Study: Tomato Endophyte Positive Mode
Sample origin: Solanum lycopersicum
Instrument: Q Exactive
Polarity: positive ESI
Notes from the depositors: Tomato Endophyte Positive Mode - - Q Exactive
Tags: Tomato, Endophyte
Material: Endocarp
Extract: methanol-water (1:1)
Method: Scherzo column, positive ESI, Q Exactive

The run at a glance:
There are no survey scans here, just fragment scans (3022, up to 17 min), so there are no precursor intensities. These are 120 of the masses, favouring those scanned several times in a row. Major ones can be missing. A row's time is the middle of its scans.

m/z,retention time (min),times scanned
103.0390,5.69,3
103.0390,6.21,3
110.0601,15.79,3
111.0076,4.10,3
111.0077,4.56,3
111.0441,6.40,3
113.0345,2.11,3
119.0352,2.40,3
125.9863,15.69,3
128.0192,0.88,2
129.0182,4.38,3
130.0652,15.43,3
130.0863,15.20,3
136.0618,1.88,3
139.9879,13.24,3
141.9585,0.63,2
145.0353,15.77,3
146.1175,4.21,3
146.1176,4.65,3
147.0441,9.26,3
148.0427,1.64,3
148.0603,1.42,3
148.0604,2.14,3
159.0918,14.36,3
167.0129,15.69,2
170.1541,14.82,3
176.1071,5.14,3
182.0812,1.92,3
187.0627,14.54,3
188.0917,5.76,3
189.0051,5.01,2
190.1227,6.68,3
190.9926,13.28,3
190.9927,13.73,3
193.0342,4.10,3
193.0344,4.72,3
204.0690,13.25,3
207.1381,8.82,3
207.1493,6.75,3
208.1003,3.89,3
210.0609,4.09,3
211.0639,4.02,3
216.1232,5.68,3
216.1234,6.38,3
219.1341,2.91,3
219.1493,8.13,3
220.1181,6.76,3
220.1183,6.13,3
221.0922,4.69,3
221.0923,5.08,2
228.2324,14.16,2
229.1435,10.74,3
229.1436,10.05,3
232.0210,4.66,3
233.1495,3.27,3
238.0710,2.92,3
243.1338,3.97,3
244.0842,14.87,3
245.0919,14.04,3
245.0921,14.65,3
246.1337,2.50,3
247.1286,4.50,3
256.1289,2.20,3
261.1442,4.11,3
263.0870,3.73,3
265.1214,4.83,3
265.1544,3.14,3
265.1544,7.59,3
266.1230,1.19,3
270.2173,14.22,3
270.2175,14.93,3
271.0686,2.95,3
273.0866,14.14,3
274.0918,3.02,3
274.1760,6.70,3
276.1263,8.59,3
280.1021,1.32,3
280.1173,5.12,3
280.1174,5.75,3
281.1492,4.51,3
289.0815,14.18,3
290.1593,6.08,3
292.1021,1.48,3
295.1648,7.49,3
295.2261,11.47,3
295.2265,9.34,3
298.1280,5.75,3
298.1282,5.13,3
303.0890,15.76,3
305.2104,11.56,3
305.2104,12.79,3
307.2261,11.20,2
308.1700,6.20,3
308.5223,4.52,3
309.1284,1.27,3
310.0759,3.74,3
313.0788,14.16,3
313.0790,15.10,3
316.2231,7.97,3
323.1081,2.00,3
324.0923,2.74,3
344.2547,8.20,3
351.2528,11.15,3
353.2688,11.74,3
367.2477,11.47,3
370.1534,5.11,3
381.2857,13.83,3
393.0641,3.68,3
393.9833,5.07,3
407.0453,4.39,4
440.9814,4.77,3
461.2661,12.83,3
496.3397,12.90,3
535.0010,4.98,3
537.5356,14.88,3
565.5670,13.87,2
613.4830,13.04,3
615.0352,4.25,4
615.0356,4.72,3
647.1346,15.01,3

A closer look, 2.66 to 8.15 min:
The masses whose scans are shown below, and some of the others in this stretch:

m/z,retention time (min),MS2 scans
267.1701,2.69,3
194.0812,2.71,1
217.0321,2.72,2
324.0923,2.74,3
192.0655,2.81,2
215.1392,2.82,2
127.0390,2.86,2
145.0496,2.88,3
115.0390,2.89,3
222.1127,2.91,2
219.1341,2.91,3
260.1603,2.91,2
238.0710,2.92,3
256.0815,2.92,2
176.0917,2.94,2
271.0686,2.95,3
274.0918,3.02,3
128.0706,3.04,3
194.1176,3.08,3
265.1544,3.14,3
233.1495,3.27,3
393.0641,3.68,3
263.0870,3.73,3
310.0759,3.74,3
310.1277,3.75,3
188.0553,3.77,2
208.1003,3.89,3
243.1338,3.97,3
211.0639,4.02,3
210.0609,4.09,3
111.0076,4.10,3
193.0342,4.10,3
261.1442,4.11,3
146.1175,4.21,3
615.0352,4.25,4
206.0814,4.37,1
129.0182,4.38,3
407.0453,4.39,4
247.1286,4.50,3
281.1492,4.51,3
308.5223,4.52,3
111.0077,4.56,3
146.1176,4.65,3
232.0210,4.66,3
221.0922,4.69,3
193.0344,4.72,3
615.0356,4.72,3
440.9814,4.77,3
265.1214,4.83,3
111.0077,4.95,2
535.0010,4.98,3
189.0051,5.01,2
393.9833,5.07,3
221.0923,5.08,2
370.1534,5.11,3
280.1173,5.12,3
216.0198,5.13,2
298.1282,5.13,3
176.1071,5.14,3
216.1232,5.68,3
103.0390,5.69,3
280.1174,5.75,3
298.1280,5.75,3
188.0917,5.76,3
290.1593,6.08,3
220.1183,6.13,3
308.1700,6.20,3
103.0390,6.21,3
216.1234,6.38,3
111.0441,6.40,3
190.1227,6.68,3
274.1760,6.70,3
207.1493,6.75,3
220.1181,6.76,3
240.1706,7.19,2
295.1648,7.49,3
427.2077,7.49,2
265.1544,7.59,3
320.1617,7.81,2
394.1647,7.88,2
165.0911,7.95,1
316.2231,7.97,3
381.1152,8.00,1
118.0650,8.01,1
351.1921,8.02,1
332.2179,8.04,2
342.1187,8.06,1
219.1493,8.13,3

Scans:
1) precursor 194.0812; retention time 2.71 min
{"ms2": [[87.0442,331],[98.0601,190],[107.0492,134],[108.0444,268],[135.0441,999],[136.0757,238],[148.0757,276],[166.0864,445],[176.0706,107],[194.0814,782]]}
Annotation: Ion formula C10H12NO3+; adduct and structure open.
Peak formulas, by exact mass: 194.0814 = C10H12NO3+ precursor; 176.0706 = C10H10NO2+ loss of H2O; 166.0864 = C9H12NO2+ loss of CO; 148.0757 = C9H10NO+ loss of CH2O2; 136.0757 = C8H10NO+ loss of C2H2O2; 135.0441 = C8H7O2+ loss of C2H5NO; 108.0444 = C6H6NO+ loss of C4H6O2; 107.0492 = C7H7O+ loss of C3H5NO2; 98.0601 = C5H8NO+ loss of C5H4O2; 87.0442 = C4H7O2+

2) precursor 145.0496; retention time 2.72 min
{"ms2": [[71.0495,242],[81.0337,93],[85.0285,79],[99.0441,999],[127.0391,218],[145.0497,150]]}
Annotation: Ion formula C6H9O4+; adduct and structure open.
Peak formulas, by exact mass: 145.0497 = C6H9O4+ precursor; 127.0391 = C6H7O3+ loss of H2O; 99.0441 = C5H7O2+ loss of CH2O2; 85.0285 = C4H5O2+ loss of C2H4O2; 81.0337 = C5H5O+ loss of CH2O2 + H2O; 71.0495 = C4H7O+ loss of C2H2O3

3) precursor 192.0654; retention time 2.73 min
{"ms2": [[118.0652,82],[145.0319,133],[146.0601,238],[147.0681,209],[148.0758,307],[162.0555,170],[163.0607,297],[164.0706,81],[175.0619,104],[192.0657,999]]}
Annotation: Ion formula C10H10NO3+; adduct and structure open. May be an in-source fragment.
Peak formulas, by exact mass: 192.0657 = C10H10NO3+ precursor; 175.0619 = C10H9NO2+•; 164.0706 = C9H10NO2+ loss of CO; 162.0555 = C9H8NO2+ loss of CH2O; 148.0758 = C9H10NO+ loss of CO2; 147.0681 = C9H9NO+•; 146.0601 = C9H8NO+ loss of CH2O2; 118.0652 = C8H8N+ loss of C2H2O3

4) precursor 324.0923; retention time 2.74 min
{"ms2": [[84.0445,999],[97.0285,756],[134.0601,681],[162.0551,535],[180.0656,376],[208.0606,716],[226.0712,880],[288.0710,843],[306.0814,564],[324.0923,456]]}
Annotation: Likely formula C11H17NO10 ([M+H]+, ion C11H18NO10+). Class: Carboxylic acids and derivatives.
Peak formulas, by exact mass: 324.0923 = C11H18NO10+ precursor; 306.0814 = C11H16NO9+ loss of H2O; 288.0710 = C11H14NO8+ loss of 2 H2O; 226.0712 = C10H12NO5+; 208.0606 = C10H10NO4+; 180.0656 = C9H10NO3+; 162.0551 = C9H8NO2+; 134.0601 = C8H8NO+; 97.0285 = C5H5O2+; 84.0445 = C4H6NO+
Candidates for C11H17NO10 [M+H]+, with the chance of each: O=C(O)CCC(NC(=O)C1OC(O)C(O)C(O)C1O)C(=O)O (in silico), p=0.12; O=C(O)C(CCNC(=O)C1OC(O)C(O)C(O)C1O)C(=O)O, p=0.06; not listed, p=0.82

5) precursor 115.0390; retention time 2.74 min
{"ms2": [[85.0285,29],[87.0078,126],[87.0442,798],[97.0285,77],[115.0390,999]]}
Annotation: Ion formula C5H7O3+; adduct and structure open.
Peak formulas, by exact mass: 115.0390 = C5H7O3+ precursor; 97.0285 = C5H5O2+ loss of H2O; 87.0442 = C4H7O2+ loss of CO; 87.0078 = C3H3O3+ loss of C2H4

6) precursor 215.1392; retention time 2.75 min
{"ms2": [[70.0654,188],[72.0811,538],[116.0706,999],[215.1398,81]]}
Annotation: Valylproline, C10H18N2O3, [M+H]+, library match (level 2). SMILES O=C(C(N)C(C)C)N1CCCC1C(=O)O. Compound class: Organic acids and derivatives / Carboxylic acids and derivatives.
Peak formulas, by exact mass: 215.1398 = C10H19N2O3+ precursor; 116.0706 = C5H10NO2+ (*N1CCCC1C(=O)O); 72.0811 = C4H10N+ valine immonium; 70.0654 = C4H8N+ pyrrolinium (proline/pyrrolidine immonium)

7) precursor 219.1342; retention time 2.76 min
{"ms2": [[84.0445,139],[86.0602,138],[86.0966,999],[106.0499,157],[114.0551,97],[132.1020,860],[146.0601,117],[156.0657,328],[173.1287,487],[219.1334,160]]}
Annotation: Likely formula C9H18N2O4 ([M+H]+, ion C9H19N2O4+). Class: Carboxylic acids and derivatives.
Peak formulas, by exact mass: 219.1334 = C9H19N2O4+ precursor; 173.1287 = C8H17N2O2+ loss of CH2O2; 156.0657 = C7H10NO3+; 132.1020 = C6H14NO2+ loss of C3H5NO2; 114.0551 = C5H8NO2+; 106.0499 = C3H8NO3+; 86.0966 = C5H12N+; 86.0602 = C4H8NO+; 84.0445 = C4H6NO+

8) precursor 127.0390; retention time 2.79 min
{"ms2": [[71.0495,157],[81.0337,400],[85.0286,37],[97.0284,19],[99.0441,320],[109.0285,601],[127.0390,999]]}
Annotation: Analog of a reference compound (Cc1cc(O)c(C)o1); mass difference +13.9793, +O -H2. Formula C6H6O3, [M+H]+. Most simply CH2 oxidized to a carbonyl, position undetermined. The link is tentative.
Peak formulas, by exact mass: 127.0390 = C6H7O3+ precursor; 109.0285 = C6H5O2+ loss of H2O; 99.0441 = C5H7O2+ loss of CO; 85.0286 = C4H5O2+ loss of C2H2O; 81.0337 = C5H5O+ loss of CH2O2; 71.0495 = C4H7O+ loss of C2O2

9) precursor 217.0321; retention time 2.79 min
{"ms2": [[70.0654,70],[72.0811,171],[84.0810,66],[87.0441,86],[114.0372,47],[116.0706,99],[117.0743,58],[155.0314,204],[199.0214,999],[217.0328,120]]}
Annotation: Likely formula C6H10O7 ([M+Na]+, ion C6H10NaO7+).
Peak formulas, by exact mass: 217.0328 = C6H10NaO7+ precursor; 199.0214 = C6H8NaO6+ loss of H2O; 155.0314 = C5H8NaO4+ loss of CH2O3; 87.0441 = C4H7O2+
Candidates for C6H10O7 [M+Na]+, with the chance of each: 2,3,4,5-tetrahydroxy-6-oxohexanoic acid, O=CC(O)C(O)C(O)C(O)C(=O)O, p=0.32; Glucuronic acid, O=C(O)C1OC(O)C(O)C(O)C1O, p=0.07; beta-fructuronic acid, O=C(O)C1OC(O)(CO)C(O)C1O, p=0.04; not listed, p=0.57

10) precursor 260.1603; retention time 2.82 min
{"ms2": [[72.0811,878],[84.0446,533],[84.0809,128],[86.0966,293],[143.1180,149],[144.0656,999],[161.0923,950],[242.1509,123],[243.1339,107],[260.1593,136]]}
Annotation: Likely formula C11H21N3O4 ([M+H]+, ion C11H22N3O4+). Class: Carboxylic acids and derivatives.
Peak formulas, by exact mass: 260.1593 = C11H22N3O4+ precursor; 243.1339 = C11H19N2O4+ loss of NH3; 242.1509 = C11H20N3O3+ loss of H2O; 161.0923 = C6H13N2O3+ loss of C5H9NO; 144.0656 = C6H10NO3+; 143.1180 = C7H15N2O+; 86.0966 = C5H12N+; 84.0809 = C5H10N+; 84.0446 = C4H6NO+; 72.0811 = C4H10N+
Candidates for C11H21N3O4 [M+H]+, with the chance of each: COC(=O)C(CCC(N)=O)NC(=O)C(N)C(C)C (in silico), p=0.14; not listed, p=0.86

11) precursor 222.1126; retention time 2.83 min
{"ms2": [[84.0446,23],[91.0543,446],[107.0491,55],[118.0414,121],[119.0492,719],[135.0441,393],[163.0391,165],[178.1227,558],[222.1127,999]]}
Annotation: Ion formula C12H16NO3+; adduct and structure open.
Peak formulas, by exact mass: 222.1127 = C12H16NO3+ precursor; 178.1227 = C11H16NO+ loss of CO2; 163.0391 = C9H7O3+ loss of C3H9N; 135.0441 = C8H7O2+ loss of C4H9NO; 119.0492 = C8H7O+; 118.0414 = C8H6O+•; 107.0491 = C7H7O+; 91.0543 = C7H7+

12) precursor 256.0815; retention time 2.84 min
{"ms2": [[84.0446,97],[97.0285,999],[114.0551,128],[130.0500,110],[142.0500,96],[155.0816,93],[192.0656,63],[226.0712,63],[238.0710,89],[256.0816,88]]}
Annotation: Ion formula C11H14NO6+; adduct and structure open. Class: Carboxylic acids and derivatives.
Peak formulas, by exact mass: 256.0816 = C11H14NO6+ precursor; 238.0710 = C11H12NO5+ loss of H2O; 226.0712 = C10H12NO5+ loss of CH2O; 192.0656 = C10H10NO3+ loss of CH2O2 + H2O; 142.0500 = C6H8NO3+; 130.0500 = C5H8NO3+; 114.0551 = C5H8NO2+; 97.0285 = C5H5O2+; 84.0446 = C4H6NO+

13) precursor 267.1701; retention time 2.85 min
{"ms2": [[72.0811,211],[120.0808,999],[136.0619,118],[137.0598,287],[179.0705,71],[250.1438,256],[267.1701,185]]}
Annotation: Likely formula C14H22N2O3 ([M+H]+, ion C14H23N2O3+). Class: Phenols.
Peak formulas, by exact mass: 267.1701 = C14H23N2O3+ precursor; 250.1438 = C14H20NO3+ loss of NH3; 179.0705 = C10H11O3+ loss of C4H12N2; 137.0598 = C8H9O2+; 120.0808 = C8H10N+; 72.0811 = C4H10N+
Candidates for C14H22N2O3 [M+H]+, with the chance of each: COc1cc(CCC(=O)NCCCCN)ccc1O, p=0.48; COc1ccc(CCC(=O)NCCCCN)cc1O (in silico), p=0.03; not listed, p=0.49

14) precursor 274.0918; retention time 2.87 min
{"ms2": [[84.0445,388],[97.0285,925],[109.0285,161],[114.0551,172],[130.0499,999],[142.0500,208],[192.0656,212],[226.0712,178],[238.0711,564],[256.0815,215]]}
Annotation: Ion formula C11H16NO7+; adduct and structure open. Class: Carboxylic acids and derivatives.
Peak formulas, by exact mass: 256.0815 = C11H14NO6+ loss of H2O; 238.0711 = C11H12NO5+ loss of 2 H2O; 226.0712 = C10H12NO5+ loss of CH4O2; 192.0656 = C10H10NO3+; 142.0500 = C6H8NO3+; 130.0499 = C5H8NO3+; 114.0551 = C5H8NO2+; 109.0285 = C6H5O2+; 97.0285 = C5H5O2+; 84.0445 = C4H6NO+
Candidates for C11H17NO8 [M+H-H2O]+, with the chance of each: N-Fructosyl pyroglutamate, O=C(O)C1CCC(=O)N1CC1(O)OC(CO)C(O)C1O, p=0.12; O=C(O)C1CCC(=O)N1CC1(O)OCC(O)C(O)C1O, p=0.07; O=C(CN1C(=O)CCC1C(=O)O)C(O)C(O)C(O)CO, p=0.04; not listed, p=0.77

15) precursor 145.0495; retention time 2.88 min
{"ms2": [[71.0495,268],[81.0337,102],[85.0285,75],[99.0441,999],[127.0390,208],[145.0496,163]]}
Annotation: Ion formula C6H9O4+; adduct and structure open.
Peak formulas, by exact mass: 145.0496 = C6H9O4+ precursor; 127.0390 = C6H7O3+ loss of H2O; 99.0441 = C5H7O2+ loss of CH2O2; 85.0285 = C4H5O2+ loss of C2H4O2; 81.0337 = C5H5O+ loss of CH2O2 + H2O; 71.0495 = C4H7O+ loss of C2H2O3

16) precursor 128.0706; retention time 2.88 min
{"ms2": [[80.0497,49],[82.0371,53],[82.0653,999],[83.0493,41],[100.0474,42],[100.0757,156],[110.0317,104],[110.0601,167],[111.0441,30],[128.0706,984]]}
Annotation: Ion formula C6H10NO2+; adduct and structure open.
Peak formulas, by exact mass: 128.0706 = C6H10NO2+ precursor; 110.0601 = C6H8NO+ loss of H2O; 100.0757 = C5H10NO+ loss of CO; 83.0493 = C5H7O+ loss of CH3NO; 82.0653 = C5H8N+ loss of CH2O2; 80.0497 = C5H6N+ loss of CH4O2

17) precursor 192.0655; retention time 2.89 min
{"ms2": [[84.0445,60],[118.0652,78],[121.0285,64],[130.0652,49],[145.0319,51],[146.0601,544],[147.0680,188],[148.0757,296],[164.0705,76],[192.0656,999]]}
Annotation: Ion formula C10H10NO3+; adduct and structure open. May be an in-source fragment.
Peak formulas, by exact mass: 192.0656 = C10H10NO3+ precursor; 164.0705 = C9H10NO2+ loss of CO; 148.0757 = C9H10NO+ loss of CO2; 147.0680 = C9H9NO+•; 146.0601 = C9H8NO+ loss of CH2O2; 130.0652 = C9H8N+ loss of CH2O3; 121.0285 = C7H5O2+ loss of C3H5NO; 118.0652 = C8H8N+ loss of C2H2O3; 84.0445 = C4H6NO+

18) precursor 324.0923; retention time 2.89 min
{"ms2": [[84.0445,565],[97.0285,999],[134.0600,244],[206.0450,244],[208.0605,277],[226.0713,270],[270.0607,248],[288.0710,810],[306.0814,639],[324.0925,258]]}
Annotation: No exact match. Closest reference: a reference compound, O=CC(NC(CCC(=O)O)C(=O)O)C(O)C(O)C(O)CO ([M+H]+ 310.1133), shifted by +13.9793 (+O -H2). So [M+H]+ of C11H17NO10. The formula is firmer than the structure.
Peak formulas, by exact mass: 324.0925 = C11H18NO10+ precursor; 306.0814 = C11H16NO9+ loss of H2O; 288.0710 = C11H14NO8+ loss of 2 H2O; 270.0607 = C11H12NO7+ loss of 3 H2O; 226.0713 = C10H12NO5+; 208.0605 = C10H10NO4+; 206.0450 = C10H8NO4+; 97.0285 = C5H5O2+; 84.0445 = C4H6NO+

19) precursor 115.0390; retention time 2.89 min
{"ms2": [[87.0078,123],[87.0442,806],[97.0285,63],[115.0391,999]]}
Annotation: Ion formula C5H7O3+; adduct and structure open.
Peak formulas, by exact mass: 115.0391 = C5H7O3+ precursor; 97.0285 = C5H5O2+ loss of H2O; 87.0442 = C4H7O2+ loss of CO; 87.0078 = C3H3O3+ loss of C2H4

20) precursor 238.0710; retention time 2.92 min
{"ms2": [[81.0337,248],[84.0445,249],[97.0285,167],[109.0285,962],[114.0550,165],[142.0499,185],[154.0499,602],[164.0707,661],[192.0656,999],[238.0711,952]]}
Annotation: Ion formula C11H12NO5+; adduct and structure open. Class: Carboxylic acids and derivatives.
Peak formulas, by exact mass: 238.0711 = C11H12NO5+ precursor; 192.0656 = C10H10NO3+ loss of CH2O2; 164.0707 = C9H10NO2+ loss of C2H2O3; 154.0499 = C7H8NO3+ loss of C4H4O2; 142.0499 = C6H8NO3+ loss of C5H4O2; 114.0550 = C5H8NO2+; 109.0285 = C6H5O2+; 97.0285 = C5H5O2+; 84.0445 = C4H6NO+; 81.0337 = C5H5O+

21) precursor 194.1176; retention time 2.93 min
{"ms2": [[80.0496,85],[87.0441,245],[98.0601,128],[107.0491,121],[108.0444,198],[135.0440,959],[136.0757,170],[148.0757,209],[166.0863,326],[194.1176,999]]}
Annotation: Likely formula C11H15NO2 ([M+H]+, ion C11H16NO2+).
Peak formulas, by exact mass: 194.1176 = C11H16NO2+ precursor; 166.0863 = C9H12NO2+ loss of C2H4; 148.0757 = C9H10NO+ loss of C2H6O; 136.0757 = C8H10NO+ loss of C3H6O; 135.0440 = C8H7O2+ loss of C3H9N; 108.0444 = C6H6NO+ loss of C5H10O; 107.0491 = C7H7O+ loss of C4H9NO; 98.0601 = C5H8NO+ loss of C6H8O; 87.0441 = C4H7O2+; 80.0496 = C5H6N+
Candidates, with the chance of each: isoproterenol, CC(C)NCC(O)c1ccc(O)c(O)c1 as [M+H-H2O]+, p=0.05; 2-phenyl-2-(propylamino)acetic acid, CCCNC(C(=O)O)c1ccccc1 as [M+H]+, p=0.05; 2-phenyl-2-(propan-2-ylamino)acetic acid, CC(C)NC(C(=O)O)c1ccccc1 as [M+H]+, p=0.03; not listed, p=0.87

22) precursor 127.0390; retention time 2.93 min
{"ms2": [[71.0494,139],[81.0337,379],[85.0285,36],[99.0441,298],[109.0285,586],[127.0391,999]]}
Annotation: Level 3: related to the [M+H]+ ion of a known compound, Cc1cc(O)c(C)o1, with +O -H2 (+13.9793 Da). That gives C6H6O3 ([M+H]+). Suggests CH2 oxidized to a carbonyl. The formula is firmer than the structure.
Peak formulas, by exact mass: 127.0391 = C6H7O3+ precursor; 109.0285 = C6H5O2+ loss of H2O; 99.0441 = C5H7O2+ loss of CO; 85.0285 = C4H5O2+ loss of C2H2O; 81.0337 = C5H5O+ loss of CH2O2; 71.0494 = C4H7O+ loss of C2O2

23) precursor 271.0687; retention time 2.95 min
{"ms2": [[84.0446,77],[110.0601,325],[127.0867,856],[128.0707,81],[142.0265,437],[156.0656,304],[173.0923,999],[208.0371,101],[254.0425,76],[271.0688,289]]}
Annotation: Level 3: related to the [M+H]+ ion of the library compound, O=C(O)CCC(NCCOP(=O)(O)O)C(=O)O, with +HN -O (-0.9840 Da). That gives C7H15N2O7P ([M+H]+). The formula is firmer than the structure.
Peak formulas, by exact mass: 271.0688 = C7H16N2O7P+ precursor; 254.0425 = C7H13NO7P+ loss of NH3; 173.0923 = C7H13N2O3+ loss of H3PO4; 128.0707 = C6H10NO2+; 127.0867 = C6H11N2O+; 110.0601 = C6H8NO+; 84.0446 = C4H6NO+

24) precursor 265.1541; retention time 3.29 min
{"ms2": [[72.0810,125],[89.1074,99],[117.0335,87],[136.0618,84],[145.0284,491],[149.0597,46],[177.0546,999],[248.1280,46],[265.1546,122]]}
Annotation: Level 2: Feruloylputrescine | C14H20N2O3 | [M+H]+ | COc1cc(C=CC(=O)NCCCCN)ccc1O. Belongs to Phenylpropanoids and polyketides / Cinnamic acids and derivatives.
Peak formulas, by exact mass: 265.1546 = C14H21N2O3+ precursor; 248.1280 = C14H18NO3+ loss of NH3; 177.0546 = C10H9O3+ feruloyl acylium; 149.0597 = C9H9O2+ (*C=Cc1ccc(O)c(OC)c1); 145.0284 = C9H5O2+; 117.0335 = C8H5O+; 89.1074 = C4H13N2+ (*NCCCCN); 72.0810 = C4H10N+ (*CCCCN)

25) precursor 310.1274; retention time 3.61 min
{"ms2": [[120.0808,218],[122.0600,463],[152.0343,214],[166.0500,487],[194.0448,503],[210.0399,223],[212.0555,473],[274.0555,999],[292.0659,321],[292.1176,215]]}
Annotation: Ion formula probably C15H20NO6+.
Peak formulas, by exact mass: 292.1176 = C15H18NO5+ loss of H2O; 212.0555 = C9H10NO5+ loss of C6H10O; 210.0399 = C9H8NO5+; 194.0448 = C9H8NO4+; 166.0500 = C8H8NO3+; 152.0343 = C7H6NO3+; 122.0600 = C7H8NO+; 120.0808 = C8H10N+

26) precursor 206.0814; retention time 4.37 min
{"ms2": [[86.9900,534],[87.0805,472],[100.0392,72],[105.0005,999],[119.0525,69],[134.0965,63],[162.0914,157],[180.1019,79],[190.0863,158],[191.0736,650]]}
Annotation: Ion formula probably C11H12NO3+. This ion alone may not settle the call. Much of the strong signal is not assigned to this ion.

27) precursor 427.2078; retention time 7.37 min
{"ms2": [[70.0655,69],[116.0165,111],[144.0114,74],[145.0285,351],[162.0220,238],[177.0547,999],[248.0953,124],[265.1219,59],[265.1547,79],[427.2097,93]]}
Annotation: Ion formula probably C20H31N2O8+. This scan alone may not settle the call.
Peak formulas, by exact mass: 427.2097 = C20H31N2O8+ precursor; 265.1547 = C14H21N2O3+; 265.1219 = C18H17O2+; 177.0547 = C10H9O3+; 145.0285 = C9H5O2+; 70.0655 = C4H8N+
Candidates for C20H30N2O8 [M+H]+, with the chance of each: COc1cc(C=CC(=O)NCCCCNCC(=O)C(O)C(O)C(O)CO)ccc1O (in silico), p=0.14; not listed, p=0.86

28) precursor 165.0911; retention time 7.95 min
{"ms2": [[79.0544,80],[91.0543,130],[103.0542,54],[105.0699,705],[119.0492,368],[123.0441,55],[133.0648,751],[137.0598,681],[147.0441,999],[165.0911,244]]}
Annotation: Likely formula C10H12O2 ([M+H]+, ion C10H13O2+).
Peak formulas, by exact mass: 165.0911 = C10H13O2+ precursor; 137.0598 = C8H9O2+ loss of C2H4; 133.0648 = C9H9O+ loss of CH4O; 123.0441 = C7H7O2+ loss of C3H6; 119.0492 = C8H7O+ loss of C2H6O; 105.0699 = C8H9+ loss of C2H4O2; 103.0542 = C8H7+ loss of C2H6O2; 91.0543 = C7H7+ loss of C3H6O2; 79.0544 = C6H7+ loss of C4H6O2
Candidates, with the chance of each: Isoeugenol, CC=Cc1ccc(O)c(OC)c1 as [M+H]+, p=0.14; 2-methoxy-5-[(E)-prop-1-enyl]phenol, CC=Cc1ccc(OC)c(O)c1 as [M+H]+, p=0.04; 4-(1-hydroxypropyl)-2-methoxyphenol, CCC(O)c1ccc(O)c(OC)c1 as [M+H-H2O]+, p=0.03; not listed, p=0.79

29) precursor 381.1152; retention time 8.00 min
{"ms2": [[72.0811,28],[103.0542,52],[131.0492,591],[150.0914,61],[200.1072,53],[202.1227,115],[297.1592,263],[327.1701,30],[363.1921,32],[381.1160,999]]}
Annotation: Likely formula C16H22O9 ([M+Na]+, ion C16H22NaO9+). This scan alone may not settle the call.
Peak formulas, by exact mass: 381.1160 = C16H22NaO9+ precursor; 131.0492 = C9H7O+; 103.0542 = C8H7+

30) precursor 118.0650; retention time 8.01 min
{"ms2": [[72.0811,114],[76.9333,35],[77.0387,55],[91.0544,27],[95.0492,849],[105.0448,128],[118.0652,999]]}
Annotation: Ion formula C8H8N+; adduct and structure open. This scan alone may not settle the call.

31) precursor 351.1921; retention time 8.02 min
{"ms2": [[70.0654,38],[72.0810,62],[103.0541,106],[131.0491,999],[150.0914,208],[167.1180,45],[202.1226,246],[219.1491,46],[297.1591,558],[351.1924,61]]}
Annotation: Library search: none. Tentative formulas, best first: C18H27N2O5+, score 0.70. If right, neutral C18H26N2O5, [M+H]+. If C18H27N2O5+: assigned product ions: 297.1591 C18H21N2O2+, 219.1491 C13H19N2O+, 202.1226 C13H16NO+, 167.1180 C9H15N2O+, 150.0914 C9H12NO+, 131.0491 C9H7O+, 103.0541 C8H7+, 72.0810 C4H10N+.

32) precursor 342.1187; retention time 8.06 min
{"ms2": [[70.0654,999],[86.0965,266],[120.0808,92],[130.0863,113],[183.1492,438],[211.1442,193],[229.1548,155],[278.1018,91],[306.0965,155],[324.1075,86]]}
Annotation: Likely formula C15H19NO8 ([M+H]+, ion C15H20NO8+).
Peak formulas, by exact mass: 324.1075 = C15H18NO7+ loss of H2O; 306.0965 = C15H16NO6+ loss of 2 H2O; 278.1018 = C14H16NO5+ loss of CH2O2 + H2O; 130.0863 = C6H12NO2+; 120.0808 = C8H10N+; 86.0965 = C5H12N+; 70.0654 = C4H8N+
Candidates for C15H19NO8 [M+H]+, with the chance of each: O=C(O)C(Cc1ccccc1)NC(=O)C1OC(O)C(O)C(O)C1O (in silico), p=0.17; O=C(O)C(Cc1ccccc1)NCC(=O)C(O)C(O)C(O)C(=O)O, p=0.04; not listed, p=0.79

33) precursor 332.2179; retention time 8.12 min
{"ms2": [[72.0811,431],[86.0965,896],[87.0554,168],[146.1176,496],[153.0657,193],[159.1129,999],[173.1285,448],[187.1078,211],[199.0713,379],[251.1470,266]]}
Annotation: Likely formula C15H29N3O5 ([M+H]+, ion C15H30N3O5+). This scan alone may not settle the call.
Peak formulas, by exact mass: 187.1078 = C8H15N2O3+; 173.1285 = C8H17N2O2+; 159.1129 = C7H15N2O2+; 153.0657 = C7H9N2O2+; 146.1176 = C7H16NO2+; 87.0554 = C3H7N2O+; 86.0965 = C5H12N+; 72.0811 = C4H10N+
Candidates for C15H29N3O5 [M+H]+, with the chance of each: Ile-Ser-Ile, CCC(C)C(N)C(=O)NC(CO)C(=O)NC(C(=O)O)C(C)CC, p=0.09; Leu-Ser-Leu, CC(C)CC(N)C(=O)NC(CO)C(=O)NC(CC(C)C)C(=O)O, p=0.05; Ile-Ser-Leu, CCC(C)C(N)C(=O)NC(CO)C(=O)NC(CC(C)C)C(=O)O, p=0.04; Leu-Ser-Ile, CCC(C)C(NC(=O)C(CO)NC(=O)C(N)CC(C)C)C(=O)O, p=0.03; not listed, p=0.79

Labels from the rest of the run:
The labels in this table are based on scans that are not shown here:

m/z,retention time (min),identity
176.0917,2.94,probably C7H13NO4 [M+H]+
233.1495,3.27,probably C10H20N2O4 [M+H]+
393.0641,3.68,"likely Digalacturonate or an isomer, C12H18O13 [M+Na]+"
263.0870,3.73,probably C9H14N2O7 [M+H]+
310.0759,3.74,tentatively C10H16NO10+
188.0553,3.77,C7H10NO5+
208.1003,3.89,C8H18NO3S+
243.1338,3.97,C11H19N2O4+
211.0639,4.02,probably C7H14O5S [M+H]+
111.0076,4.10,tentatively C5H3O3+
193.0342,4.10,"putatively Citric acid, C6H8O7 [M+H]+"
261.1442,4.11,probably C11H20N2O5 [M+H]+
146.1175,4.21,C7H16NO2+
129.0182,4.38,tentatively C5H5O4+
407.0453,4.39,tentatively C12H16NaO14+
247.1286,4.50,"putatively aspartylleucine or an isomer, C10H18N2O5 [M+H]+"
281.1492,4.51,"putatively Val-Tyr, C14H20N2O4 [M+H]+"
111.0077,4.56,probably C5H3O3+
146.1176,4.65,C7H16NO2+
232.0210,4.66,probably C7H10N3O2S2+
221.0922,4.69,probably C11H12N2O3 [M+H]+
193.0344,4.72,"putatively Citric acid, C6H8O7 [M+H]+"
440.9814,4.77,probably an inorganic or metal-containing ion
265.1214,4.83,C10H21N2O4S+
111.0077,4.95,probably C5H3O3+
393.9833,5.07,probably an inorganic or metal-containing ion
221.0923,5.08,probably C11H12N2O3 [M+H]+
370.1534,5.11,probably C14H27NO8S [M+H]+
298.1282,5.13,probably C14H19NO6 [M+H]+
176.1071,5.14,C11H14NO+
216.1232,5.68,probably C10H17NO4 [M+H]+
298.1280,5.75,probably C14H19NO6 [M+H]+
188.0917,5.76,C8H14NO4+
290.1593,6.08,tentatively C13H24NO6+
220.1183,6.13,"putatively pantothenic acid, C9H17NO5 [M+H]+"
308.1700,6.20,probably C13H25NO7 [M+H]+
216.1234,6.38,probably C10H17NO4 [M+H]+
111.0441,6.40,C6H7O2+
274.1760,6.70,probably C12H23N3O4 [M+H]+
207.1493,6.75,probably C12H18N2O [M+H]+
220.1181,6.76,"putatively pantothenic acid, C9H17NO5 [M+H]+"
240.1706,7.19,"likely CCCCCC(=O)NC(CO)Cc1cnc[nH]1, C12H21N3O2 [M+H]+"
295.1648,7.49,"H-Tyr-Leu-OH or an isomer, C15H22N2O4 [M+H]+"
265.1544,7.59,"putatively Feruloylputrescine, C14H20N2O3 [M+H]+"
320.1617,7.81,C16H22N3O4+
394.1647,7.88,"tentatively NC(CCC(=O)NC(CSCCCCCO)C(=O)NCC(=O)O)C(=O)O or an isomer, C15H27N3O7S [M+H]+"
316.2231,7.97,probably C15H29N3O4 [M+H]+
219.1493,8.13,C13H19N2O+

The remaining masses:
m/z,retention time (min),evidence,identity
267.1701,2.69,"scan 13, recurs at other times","probably C14H22N2O3 [M+H]+ (perhaps background, or a peak's tail)"
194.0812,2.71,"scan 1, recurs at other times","C10H12NO3+ (perhaps background, or a peak's tail)"
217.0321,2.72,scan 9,probably C6H10O7 [M+Na]+
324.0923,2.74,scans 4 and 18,probably C11H17NO10 [M+H]+
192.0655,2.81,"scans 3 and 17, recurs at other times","C10H10NO3+ (perhaps background, or a peak's tail)"
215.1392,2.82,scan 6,"putatively Valylproline, C10H18N2O3 [M+H]+"
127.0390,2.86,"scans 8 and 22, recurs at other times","probably C6H6O3 [M+H]+ (perhaps background, or a peak's tail)"
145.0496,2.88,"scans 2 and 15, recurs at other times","C6H9O4+ (perhaps background, or a peak's tail)"
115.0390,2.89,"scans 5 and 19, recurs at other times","C5H7O3+ (perhaps background, or a peak's tail)"
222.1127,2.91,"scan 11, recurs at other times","C12H16NO3+ (perhaps background, or a peak's tail)"
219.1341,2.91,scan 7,probably C9H18N2O4 [M+H]+
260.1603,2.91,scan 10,probably C11H21N3O4 [M+H]+
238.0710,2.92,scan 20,C11H12NO5+
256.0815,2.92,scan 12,C11H14NO6+
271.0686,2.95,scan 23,probably C7H15N2O7P [M+H]+
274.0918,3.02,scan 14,C11H16NO7+
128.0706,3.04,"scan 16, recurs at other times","C6H10NO2+ (perhaps background, or a peak's tail)"
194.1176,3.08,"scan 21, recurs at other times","probably C11H15NO2 [M+H]+ (perhaps background, or a peak's tail)"
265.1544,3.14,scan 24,"putatively Feruloylputrescine, C14H20N2O3 [M+H]+"
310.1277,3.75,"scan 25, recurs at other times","tentatively C15H20NO6+ (perhaps background, or a peak's tail)"
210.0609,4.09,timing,probably [M+NH4]+ of the molecule that gives 193.0342 (putatively Citric acid)
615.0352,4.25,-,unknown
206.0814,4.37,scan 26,tentatively C11H12NO3+ (the spectrum may be mixed)
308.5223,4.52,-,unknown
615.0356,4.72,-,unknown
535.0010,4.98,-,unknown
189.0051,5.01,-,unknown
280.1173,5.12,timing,probably [M+H-H2O]+ of the molecule that gives 298.1282 (C14H19NO6)
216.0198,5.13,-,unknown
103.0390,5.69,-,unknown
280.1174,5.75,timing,probably [M+H-H2O]+ of the molecule that gives 298.1280 (C14H19NO6)
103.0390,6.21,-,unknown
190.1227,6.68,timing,probably [M+H-NH3]+ of the molecule that gives 207.1493 (C12H18N2O)
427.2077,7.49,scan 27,tentatively C20H31N2O8+
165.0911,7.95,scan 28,probably C10H12O2 [M+H]+
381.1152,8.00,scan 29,probably C16H22O9 [M+Na]+
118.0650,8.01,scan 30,probably C8H8N+
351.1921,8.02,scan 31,unknown
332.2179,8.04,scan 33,probably C15H29N3O5 [M+H]+
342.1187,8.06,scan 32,probably C15H19NO8 [M+H]+

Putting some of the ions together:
- At 4.10 min, 2 masses probably come from one molecule, putatively Citric acid (C6H8O7): 193.0342 [M+H]+ and 210.0609 [M+NH4]+.
- At 5.13 min, 2 masses probably come from one molecule, C14H19NO6: 298.1282 [M+H]+ and 280.1173 [M+H-H2O]+.
- At 5.75 min, 2 masses probably come from one molecule, C14H19NO6: 298.1280 [M+H]+ and 280.1174 [M+H-H2O]+.
- At 6.75 min, 2 masses probably come from one molecule, C12H18N2O: 207.1493 [M+H]+ and 190.1227 [M+H-NH3]+.